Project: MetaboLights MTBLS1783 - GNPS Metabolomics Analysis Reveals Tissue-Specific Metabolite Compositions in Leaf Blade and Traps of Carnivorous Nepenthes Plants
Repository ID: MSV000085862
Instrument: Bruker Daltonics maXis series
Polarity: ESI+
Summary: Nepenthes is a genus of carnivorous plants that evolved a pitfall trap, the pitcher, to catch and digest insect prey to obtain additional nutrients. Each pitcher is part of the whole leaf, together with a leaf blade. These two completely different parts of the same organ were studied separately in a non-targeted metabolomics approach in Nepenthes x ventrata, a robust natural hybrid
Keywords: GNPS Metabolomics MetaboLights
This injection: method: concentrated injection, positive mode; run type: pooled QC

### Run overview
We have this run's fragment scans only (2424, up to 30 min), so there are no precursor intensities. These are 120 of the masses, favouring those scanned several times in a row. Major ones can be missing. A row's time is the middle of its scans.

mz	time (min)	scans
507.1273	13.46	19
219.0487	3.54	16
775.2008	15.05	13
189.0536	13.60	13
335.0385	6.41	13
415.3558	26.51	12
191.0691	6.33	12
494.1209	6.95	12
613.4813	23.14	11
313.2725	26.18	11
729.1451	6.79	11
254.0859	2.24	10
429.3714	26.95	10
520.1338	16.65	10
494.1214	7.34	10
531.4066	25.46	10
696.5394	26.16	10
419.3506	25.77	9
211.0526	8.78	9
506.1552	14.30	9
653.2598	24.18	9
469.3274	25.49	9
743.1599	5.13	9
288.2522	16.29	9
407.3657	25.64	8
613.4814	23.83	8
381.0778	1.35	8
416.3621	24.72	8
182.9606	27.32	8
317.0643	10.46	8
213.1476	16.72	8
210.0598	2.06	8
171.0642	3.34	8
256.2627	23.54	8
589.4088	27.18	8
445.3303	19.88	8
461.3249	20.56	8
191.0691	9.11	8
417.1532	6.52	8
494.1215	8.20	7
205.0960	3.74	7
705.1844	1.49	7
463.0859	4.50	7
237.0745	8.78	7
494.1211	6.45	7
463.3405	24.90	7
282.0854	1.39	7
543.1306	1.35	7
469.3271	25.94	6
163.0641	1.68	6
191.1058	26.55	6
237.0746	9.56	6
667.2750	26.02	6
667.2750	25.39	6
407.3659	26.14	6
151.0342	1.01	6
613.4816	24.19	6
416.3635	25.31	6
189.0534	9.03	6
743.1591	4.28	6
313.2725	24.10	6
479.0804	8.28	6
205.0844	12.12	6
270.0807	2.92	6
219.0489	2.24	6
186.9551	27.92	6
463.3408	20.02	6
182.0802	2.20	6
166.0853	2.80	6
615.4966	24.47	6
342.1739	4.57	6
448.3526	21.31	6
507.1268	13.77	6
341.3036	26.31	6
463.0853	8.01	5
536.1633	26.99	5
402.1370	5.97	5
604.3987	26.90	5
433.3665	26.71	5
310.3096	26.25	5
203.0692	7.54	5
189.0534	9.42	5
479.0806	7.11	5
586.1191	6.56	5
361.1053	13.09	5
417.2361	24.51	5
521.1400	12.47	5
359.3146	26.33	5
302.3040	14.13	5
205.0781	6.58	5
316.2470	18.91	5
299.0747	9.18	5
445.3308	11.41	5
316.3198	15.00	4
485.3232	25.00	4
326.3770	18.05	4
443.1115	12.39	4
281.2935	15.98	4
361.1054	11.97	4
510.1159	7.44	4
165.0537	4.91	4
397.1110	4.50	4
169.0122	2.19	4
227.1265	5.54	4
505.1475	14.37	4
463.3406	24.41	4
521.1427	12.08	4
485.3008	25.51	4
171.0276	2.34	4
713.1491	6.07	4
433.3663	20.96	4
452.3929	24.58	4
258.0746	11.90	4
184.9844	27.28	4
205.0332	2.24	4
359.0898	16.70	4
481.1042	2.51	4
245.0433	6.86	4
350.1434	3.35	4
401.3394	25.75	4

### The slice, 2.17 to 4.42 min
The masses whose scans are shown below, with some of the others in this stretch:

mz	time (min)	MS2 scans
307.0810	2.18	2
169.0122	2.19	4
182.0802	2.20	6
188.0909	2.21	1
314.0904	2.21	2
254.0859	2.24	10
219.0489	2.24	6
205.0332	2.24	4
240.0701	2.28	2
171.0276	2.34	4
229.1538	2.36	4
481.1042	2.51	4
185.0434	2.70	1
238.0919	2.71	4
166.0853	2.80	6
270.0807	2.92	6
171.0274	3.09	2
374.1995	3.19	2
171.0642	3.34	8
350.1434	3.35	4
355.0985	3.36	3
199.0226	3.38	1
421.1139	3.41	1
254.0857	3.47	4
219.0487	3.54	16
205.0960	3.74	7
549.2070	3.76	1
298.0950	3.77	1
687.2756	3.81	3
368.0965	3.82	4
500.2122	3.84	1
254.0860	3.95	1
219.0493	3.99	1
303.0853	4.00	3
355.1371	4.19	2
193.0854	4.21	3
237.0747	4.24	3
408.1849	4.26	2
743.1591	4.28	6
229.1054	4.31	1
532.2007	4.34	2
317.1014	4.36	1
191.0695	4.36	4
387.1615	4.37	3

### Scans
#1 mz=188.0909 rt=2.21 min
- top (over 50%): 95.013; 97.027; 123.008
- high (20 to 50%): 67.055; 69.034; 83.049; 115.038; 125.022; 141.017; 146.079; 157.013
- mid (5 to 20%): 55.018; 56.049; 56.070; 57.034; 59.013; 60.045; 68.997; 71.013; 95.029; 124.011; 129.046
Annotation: The ion is C8H14NO4+.
Peak formulas, by exact mass: m/z 55.018 C3H3O+ (loss of C5H11NO3); m/z 56.049 C3H6N+ (loss of C5H8O4); m/z 57.034 C3H5O+ (loss of C5H9NO3); m/z 59.013 C2H3O2+ (loss of C6H11NO2); m/z 60.045 C2H6NO+ (loss of C6H8O3); m/z 67.055 C5H7+ (loss of C3H7NO4); m/z 68.997 C3HO2+ (loss of C5H13NO2); m/z 69.034 C4H5O+ (loss of C4H9NO3); m/z 71.013 C3H3O2+ (loss of C5H11NO2); m/z 83.049 C5H7O+ (loss of C3H7NO3); m/z 95.013 C5H3O2+; m/z 115.038 C5H7O3+ (loss of C3H7NO); m/z 125.022 C6H5O3+

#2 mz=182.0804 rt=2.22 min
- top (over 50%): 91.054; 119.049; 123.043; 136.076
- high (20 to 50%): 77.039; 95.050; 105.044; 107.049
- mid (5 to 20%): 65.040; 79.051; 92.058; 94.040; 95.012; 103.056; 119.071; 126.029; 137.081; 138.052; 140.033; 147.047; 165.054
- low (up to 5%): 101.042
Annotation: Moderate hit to Tyrosine, NC(Cc1ccc(O)cc1)C(=O)O; C9H11NO3 as [M+H]+. The formula is firmer than the structure. (Organic acids and derivatives > Carboxylic acids and derivatives).
Peak formulas, by exact mass: m/z 77.039 C6H5+ (loss of C3H7NO3); m/z 91.054 C7H7+ (loss of C2H5NO3); m/z 95.050 C6H7O+ (loss of C3H5NO2); m/z 107.049 C7H7O+ (loss of C2H5NO2); m/z 119.049 C8H7O+ (loss of CH5NO2); m/z 123.043 C7H7O2+ (loss of C2H5NO); m/z 136.076 C8H10NO+ (loss of CH2O2); m/z 165.054 C9H9O3+ (loss of NH3)

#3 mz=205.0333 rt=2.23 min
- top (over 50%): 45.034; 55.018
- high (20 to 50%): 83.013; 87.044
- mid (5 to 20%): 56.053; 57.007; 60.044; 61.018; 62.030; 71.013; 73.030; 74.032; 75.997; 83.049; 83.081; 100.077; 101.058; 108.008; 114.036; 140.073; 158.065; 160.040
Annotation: The ion is C7H9O7+.
Peak formulas, by exact mass: m/z 45.034 C2H5O+ (loss of C5H4O6); m/z 55.018 C3H3O+ (loss of C4H6O6); m/z 71.013 C3H3O2+ (loss of C4H6O5); m/z 83.013 C4H3O2+ (loss of C3H6O5); m/z 83.049 C5H7O+ (loss of C2H2O6); m/z 87.044 C4H7O2+ (loss of C3H2O5)
Chance of each structure for C7H8O7 [M+H]+: CC1=C(OOC(=O)O)C(=O)C(O)CO1 (0.19); not listed (0.81)

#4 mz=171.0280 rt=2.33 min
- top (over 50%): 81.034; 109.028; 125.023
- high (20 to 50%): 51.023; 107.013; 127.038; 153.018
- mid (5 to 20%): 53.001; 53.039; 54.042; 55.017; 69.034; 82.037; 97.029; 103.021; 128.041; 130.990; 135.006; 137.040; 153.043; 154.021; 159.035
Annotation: Level 3: C7H6O5 | [M+H]+ | Gallic acid or isomer | O=C(O)c1cc(O)c(O)c(O)c1. (Benzenoids > Benzene and substituted derivatives).
Peak formulas, by exact mass: m/z 53.039 C4H5+ (loss of C3H2O5); m/z 55.017 C3H3O+ (loss of C4H4O4); m/z 69.034 C4H5O+ (loss of C3H2O4); m/z 81.034 C5H5O+ (loss of C2H2O4); m/z 97.029 C5H5O2+ (loss of C2H2O3); m/z 109.028 C6H5O2+ (loss of CH2O3); m/z 125.023 C6H5O3+ (loss of CH2O2); m/z 127.038 C6H7O3+ (loss of CO2); m/z 153.018 C7H5O4+ (loss of H2O)

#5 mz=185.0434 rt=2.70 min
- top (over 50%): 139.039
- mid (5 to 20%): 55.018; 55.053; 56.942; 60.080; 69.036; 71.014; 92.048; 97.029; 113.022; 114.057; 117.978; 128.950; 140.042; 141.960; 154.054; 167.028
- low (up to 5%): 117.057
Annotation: Likely formula C8H8O5 ([M+H]+, ion C8H9O5+).
Peak formulas, by exact mass: m/z 55.018 C3H3O+ (loss of C5H6O4); m/z 55.053 C4H7+ (loss of C4H2O5); m/z 97.029 C5H5O2+ (loss of C3H4O3); m/z 139.039 C7H7O3+ (loss of CH2O2)

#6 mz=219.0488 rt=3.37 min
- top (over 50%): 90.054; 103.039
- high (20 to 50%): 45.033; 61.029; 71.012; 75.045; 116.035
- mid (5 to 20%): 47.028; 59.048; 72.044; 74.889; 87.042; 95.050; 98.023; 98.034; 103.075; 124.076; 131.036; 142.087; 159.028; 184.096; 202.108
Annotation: Likely formula C8H10O7 ([M+H]+, ion C8H11O7+). This scan alone may not settle the call.
Peak formulas, by exact mass: m/z 45.033 C2H5O+ (loss of C6H6O6); m/z 59.048 C3H7O+ (loss of C5H4O6); m/z 61.029 C2H5O2+ (loss of C6H6O5); m/z 71.012 C3H3O2+ (loss of C5H8O5); m/z 75.045 C3H7O2+ (loss of C5H4O5); m/z 103.039 C4H7O3+ (loss of C4H4O4); m/z 103.075 C5H11O2+ (loss of C3O5); m/z 159.028 C6H7O5+ (loss of C2H4O2)

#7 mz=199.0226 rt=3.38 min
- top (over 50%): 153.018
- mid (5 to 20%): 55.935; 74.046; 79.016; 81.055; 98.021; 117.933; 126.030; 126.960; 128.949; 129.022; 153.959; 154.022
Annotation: Likely formula C8H6O6 ([M+H]+, ion C8H7O6+).
Peak formulas, by exact mass: m/z 153.018 C7H5O4+ (loss of CH2O2)
Chance of each structure for C8H6O6 [M+H]+: 1,4-benzodioxine-2,3,5,6-tetrol, OC1=C(O)Oc2c(ccc(O)c2O)O1 (0.08); 2-oxo-2-(2,3,4-trihydroxyphenyl)acetic acid, O=C(O)C(=O)c1ccc(O)c(O)c1O (in silico) (0.06); not listed (0.86)

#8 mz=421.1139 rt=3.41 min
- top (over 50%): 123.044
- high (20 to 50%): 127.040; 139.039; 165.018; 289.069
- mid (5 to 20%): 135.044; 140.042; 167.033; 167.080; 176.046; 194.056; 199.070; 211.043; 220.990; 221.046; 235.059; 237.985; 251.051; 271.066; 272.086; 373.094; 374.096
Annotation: Small ions: 139.039 C7H7O3+, 123.044 C7H7O2+. Formula: undetermined. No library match.

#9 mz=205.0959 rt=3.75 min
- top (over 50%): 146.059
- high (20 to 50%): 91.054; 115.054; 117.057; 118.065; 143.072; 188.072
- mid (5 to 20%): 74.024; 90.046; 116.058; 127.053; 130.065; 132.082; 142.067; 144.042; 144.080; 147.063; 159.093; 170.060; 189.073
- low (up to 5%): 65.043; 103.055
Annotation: Likely Tryptophan, NC(Cc1c[nH]c2ccccc12)C(=O)O (C11H12N2O2, [M+H]+). Class: Indoles and derivatives.
Peak formulas, by exact mass: m/z 74.024 C2H4NO2+ (loss of C9H9N); m/z 91.054 C7H7+ (loss of C4H6N2O2); m/z 103.055 C8H7+ (loss of C3H6N2O2); m/z 115.054 C9H7+ (loss of C2H6N2O2); m/z 117.057 C8H7N+•; m/z 118.065 C8H8N+ (piece *c1c[nH]c2ccccc12); m/z 127.053 C10H7+ (loss of CH6N2O2); m/z 130.065 C9H8N+ indolylmethyl (quinolinium); m/z 143.072 C10H9N+•; m/z 144.080 C10H10N+ (loss of CH3NO2); m/z 146.059 C9H8NO+ (loss of C2H5NO); m/z 170.060 C11H8NO+ (loss of H2O + NH3)
Chance of each structure for C11H12N2O2 [M+H]+: Tryptophan, NC(Cc1c[nH]c2ccccc12)C(=O)O (0.82); not listed (0.18)

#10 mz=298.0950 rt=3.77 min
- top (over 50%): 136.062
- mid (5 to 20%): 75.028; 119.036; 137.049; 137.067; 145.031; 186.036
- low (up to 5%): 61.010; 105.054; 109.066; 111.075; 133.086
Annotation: Formula C11H15N5O3S, ion [M+H]+. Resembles 5'-methylthioadenosine (S(C)CC1OC(n2cnc3c(N)ncnc32)C(O)C1O) but not peak for peak; possibly an isomer. Belongs to Nucleosides, nucleotides, and analogues / 5-deoxyribonucleosides.
Peak formulas, by exact mass: m/z 61.010 C2H5S+; m/z 119.036 C5H3N4+ (loss of C6H13NO3S); m/z 136.062 C5H6N5+ (loss of C6H10O3S)

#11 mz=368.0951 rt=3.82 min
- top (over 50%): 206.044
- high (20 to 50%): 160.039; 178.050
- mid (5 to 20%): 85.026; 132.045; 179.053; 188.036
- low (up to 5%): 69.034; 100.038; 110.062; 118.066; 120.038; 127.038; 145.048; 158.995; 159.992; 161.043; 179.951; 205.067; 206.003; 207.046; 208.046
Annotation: Likely formula C16H17NO9 ([M+H]+, ion C16H18NO9+). This scan alone may not settle the call.
Peak formulas, by exact mass: m/z 132.045 C8H6NO+; m/z 160.039 C9H6NO2+; m/z 178.050 C9H8NO3+ (loss of C7H10O6); m/z 206.044 C10H8NO4+ (loss of C6H10O5)
Chance of each structure for C16H17NO9 [M+H]+: Xanthurenate-8-O-glucoside, O=C(O)c1cc(O)c2cccc(OC3OC(CO)C(O)C(O)C3O)c2n1 (0.14); not listed (0.86)

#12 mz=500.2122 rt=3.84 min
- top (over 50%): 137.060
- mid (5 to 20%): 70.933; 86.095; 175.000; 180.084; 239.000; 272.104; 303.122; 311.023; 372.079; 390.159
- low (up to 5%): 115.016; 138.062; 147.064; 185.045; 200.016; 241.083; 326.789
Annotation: Best ion formula, uncertain: C23H34NO11+. This scan alone may not settle the call.
Peak formulas, by exact mass: m/z 137.060 C8H9O2+; m/z 303.122 C17H19O5+ (loss of C6H15NO6)

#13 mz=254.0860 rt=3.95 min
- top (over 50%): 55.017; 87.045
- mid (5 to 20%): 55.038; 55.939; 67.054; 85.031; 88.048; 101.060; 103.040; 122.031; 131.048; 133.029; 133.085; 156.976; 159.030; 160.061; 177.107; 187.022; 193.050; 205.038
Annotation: Small ions: 101.060 C5H9O2+, 67.054 C5H7+, 55.017 C3H3O+. Formula: undetermined. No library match.

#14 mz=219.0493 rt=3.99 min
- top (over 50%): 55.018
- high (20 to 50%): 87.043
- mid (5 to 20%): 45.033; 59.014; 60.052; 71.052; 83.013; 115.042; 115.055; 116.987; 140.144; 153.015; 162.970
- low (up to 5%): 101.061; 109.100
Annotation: Best ion formula, uncertain: C8H11O7+. This scan alone may not settle the call.
Peak formulas, by exact mass: m/z 45.033 C2H5O+ (loss of C6H6O6); m/z 55.018 C3H3O+ (loss of C5H8O6); m/z 83.013 C4H3O2+ (loss of C4H8O5); m/z 87.043 C4H7O2+ (loss of C4H4O5)

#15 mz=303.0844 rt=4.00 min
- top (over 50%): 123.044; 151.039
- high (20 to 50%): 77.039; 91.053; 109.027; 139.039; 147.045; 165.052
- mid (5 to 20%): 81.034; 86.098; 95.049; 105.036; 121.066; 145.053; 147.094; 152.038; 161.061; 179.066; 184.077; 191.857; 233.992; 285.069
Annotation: The ion is C16H15O6+.
Peak formulas, by exact mass: m/z 77.039 C6H5+; m/z 81.034 C5H5O+; m/z 91.053 C7H7+; m/z 95.049 C6H7O+; m/z 123.044 C7H7O2+ (loss of C9H8O4); m/z 139.039 C7H7O3+ (loss of C9H8O3); m/z 151.039 C8H7O3+ (loss of C8H8O3)

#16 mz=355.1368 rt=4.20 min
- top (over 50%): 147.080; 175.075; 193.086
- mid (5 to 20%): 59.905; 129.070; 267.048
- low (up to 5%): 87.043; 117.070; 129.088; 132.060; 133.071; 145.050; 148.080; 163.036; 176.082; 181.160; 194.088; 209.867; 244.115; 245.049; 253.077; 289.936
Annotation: Likely formula C17H22O8 ([M+H]+, ion C17H23O8+).
Peak formulas, by exact mass: m/z 129.070 C10H9+; m/z 147.080 C10H11O+; m/z 175.075 C11H11O2+ (loss of C6H12O6); m/z 193.086 C11H13O3+ (loss of C6H10O5)
Chance of each structure for C17H22O8 [M+H]+: CC1CC(=O)c2c(O)cccc2C1OC1OC(CO)C(O)C(O)C1O (0.10); Cc1ccc(OC2OC(CO)C(O)C(O)C2O)c2c1CC(C)OC2=O (in silico) (0.03); not listed (0.87)

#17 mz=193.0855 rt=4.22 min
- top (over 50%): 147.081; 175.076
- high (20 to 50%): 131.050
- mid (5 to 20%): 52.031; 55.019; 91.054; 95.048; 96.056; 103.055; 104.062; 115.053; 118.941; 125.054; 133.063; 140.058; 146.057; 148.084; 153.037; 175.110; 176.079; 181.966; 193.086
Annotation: Likely formula C11H12O3 ([M+H]+, ion C11H13O3+). This scan alone may not settle the call.
Peak formulas, by exact mass: m/z 55.019 C3H3O+ (loss of C8H10O2); m/z 91.054 C7H7+ (loss of C4H6O3); m/z 95.048 C6H7O+ (loss of C5H6O2); m/z 103.055 C8H7+ (loss of C3H6O3); m/z 104.062 C8H8+•; m/z 131.050 C9H7O+ (loss of C2H6O2); m/z 147.081 C10H11O+ (loss of CH2O2); m/z 193.086 C11H13O3+ precursor

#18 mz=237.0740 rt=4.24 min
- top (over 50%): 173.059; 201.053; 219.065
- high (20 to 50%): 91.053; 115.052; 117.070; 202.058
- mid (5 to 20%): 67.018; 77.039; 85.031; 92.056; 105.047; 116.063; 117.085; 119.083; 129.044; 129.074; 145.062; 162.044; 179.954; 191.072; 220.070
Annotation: Losses from the precursor: H2O to 219.065, 2 H2O to 201.053, CH2O2 + H2O to 173.059. Small ions: 129.044 C8H5N2+, 91.053 C7H7+, 77.039 C6H5+, 67.018 C4H3O+. Often a marker: 91.053 (benzyl or tropylium); isomers are possible. Formula: undetermined. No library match.

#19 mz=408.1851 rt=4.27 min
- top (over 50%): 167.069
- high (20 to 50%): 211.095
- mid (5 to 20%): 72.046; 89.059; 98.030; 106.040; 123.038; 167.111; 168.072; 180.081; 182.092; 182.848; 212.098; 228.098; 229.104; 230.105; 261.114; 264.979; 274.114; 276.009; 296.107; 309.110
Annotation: The ion is C17H30NO10+. This scan alone may not settle the call.

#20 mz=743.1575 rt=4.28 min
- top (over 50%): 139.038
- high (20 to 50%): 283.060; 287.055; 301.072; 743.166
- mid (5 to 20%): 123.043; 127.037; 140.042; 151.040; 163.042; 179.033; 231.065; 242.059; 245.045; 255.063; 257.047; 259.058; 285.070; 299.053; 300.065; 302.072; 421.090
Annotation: Best ion formula, uncertain: C35H35O16S+. This scan alone may not settle the call.
Peak formulas, by exact mass: m/z 123.043 C7H7O2+; m/z 139.038 C7H7O3+; m/z 163.042 C6H11O3S+; m/z 179.033 C9H7O4+; m/z 231.065 C13H11O4+; m/z 245.045 C13H9O5+; m/z 257.047 C11H13O5S+; m/z 259.058 C18H11S+; m/z 283.060 C16H11O5+; m/z 287.055 C15H11O6+; m/z 299.053 C20H11OS+; m/z 301.072 C16H13O6+; m/z 743.166 C35H35O16S+ precursor

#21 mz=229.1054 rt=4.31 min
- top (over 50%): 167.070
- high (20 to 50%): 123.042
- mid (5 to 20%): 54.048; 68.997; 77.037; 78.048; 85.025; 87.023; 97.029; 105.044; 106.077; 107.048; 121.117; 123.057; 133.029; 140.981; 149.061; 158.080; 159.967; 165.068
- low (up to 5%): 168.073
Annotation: [M+H]+ of C11H16O5; best candidate, uncertain: chlamydospordiol, COc1cc(=O)oc(C(C)C(C)O)c1CO.
Peak formulas, by exact mass: m/z 68.997 C3HO2+ (loss of C8H16O3); m/z 97.029 C5H5O2+ (loss of C6H12O3); m/z 107.048 C7H7O+ (loss of C4H10O4); m/z 133.029 C8H5O2+; m/z 167.070 C9H11O3+ (loss of C2H6O2)
Chance of each structure for C11H16O5 [M+H]+: chlamydospordiol, COc1cc(=O)oc(C(C)C(C)O)c1CO (0.52); 3-(4-hydroxy-3,5-dimethoxyphenyl)propane-1,2-diol, COc1cc(CC(O)CO)cc(OC)c1O (0.03); not listed (0.45)

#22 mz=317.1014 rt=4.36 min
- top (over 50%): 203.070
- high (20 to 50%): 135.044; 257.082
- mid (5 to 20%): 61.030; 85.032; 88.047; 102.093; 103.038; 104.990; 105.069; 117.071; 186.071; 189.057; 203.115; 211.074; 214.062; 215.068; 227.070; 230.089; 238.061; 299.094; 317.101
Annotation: Best ion formula, uncertain: C17H17O6+.

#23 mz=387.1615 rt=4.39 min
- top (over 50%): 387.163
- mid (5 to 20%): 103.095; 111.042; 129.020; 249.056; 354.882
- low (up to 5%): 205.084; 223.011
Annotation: The ion is C16H28NaO9+. This ion alone may not settle the call.

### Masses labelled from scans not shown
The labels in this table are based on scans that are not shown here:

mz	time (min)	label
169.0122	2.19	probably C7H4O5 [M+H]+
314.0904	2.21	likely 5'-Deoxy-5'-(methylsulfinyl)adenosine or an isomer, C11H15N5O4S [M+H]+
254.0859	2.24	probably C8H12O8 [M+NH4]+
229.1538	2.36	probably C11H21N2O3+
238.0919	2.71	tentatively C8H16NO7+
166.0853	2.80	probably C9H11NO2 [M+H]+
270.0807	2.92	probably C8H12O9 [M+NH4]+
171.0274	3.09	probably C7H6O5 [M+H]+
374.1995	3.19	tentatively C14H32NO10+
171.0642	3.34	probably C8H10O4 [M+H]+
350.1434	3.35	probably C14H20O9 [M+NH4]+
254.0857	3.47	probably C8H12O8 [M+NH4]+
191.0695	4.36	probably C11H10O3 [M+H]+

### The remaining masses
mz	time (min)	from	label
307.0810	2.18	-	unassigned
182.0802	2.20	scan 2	tentatively Tyrosine or an isomer, C9H11NO3 [M+H]+
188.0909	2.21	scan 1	C8H14NO4+
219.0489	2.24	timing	probably [M+H-H2O]+ of the molecule that gives 254.0859 (C8H12O8)
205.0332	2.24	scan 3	C7H9O7+
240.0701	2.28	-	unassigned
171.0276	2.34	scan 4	tentatively Gallic acid or an isomer, C7H6O5 [M+H]+
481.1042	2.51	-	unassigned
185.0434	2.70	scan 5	probably C8H8O5 [M+H]+
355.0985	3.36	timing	probably [M+Na]+ of the molecule that gives 350.1434 (C14H20O9)
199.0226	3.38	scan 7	probably C8H6O6 [M+H]+
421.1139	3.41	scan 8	unassigned
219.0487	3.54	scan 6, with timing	probably [M+H-H2O]+ of the molecule that gives 254.0857 (C8H12O8)
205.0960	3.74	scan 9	likely Tryptophan, C11H12N2O2 [M+H]+
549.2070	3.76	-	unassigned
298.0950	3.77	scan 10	tentatively 5'-methylthioadenosine or an isomer, C11H15N5O3S [M+H]+
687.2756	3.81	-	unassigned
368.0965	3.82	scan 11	probably C16H17NO9 [M+H]+
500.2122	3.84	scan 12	tentatively C23H34NO11+
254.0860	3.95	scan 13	unassigned
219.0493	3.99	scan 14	tentatively C8H11O7+
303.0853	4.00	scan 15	C16H15O6+
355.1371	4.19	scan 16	probably C17H22O8 [M+H]+
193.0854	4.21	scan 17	probably C11H12O3 [M+H]+
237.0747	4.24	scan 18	unassigned
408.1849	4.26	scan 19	probably C17H30NO10+
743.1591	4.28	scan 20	tentatively C35H35O16S+
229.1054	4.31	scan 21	tentatively chlamydospordiol, C11H16O5 [M+H]+
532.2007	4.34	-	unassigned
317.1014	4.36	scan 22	tentatively C17H17O6+
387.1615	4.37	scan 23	probably C16H28NaO9+

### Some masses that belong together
- At 2.24 min, 2 masses probably come from one molecule, C8H12O8: 254.0859 [M+NH4]+ and 219.0489 [M+H-H2O]+.
- At 3.35 min, 2 masses probably come from one molecule, C14H20O9: 350.1434 [M+NH4]+ and 355.0985 [M+Na]+.
- At 3.47 min, 2 masses probably come from one molecule, C8H12O8: 254.0857 [M+NH4]+ and 219.0487 [M+H-H2O]+.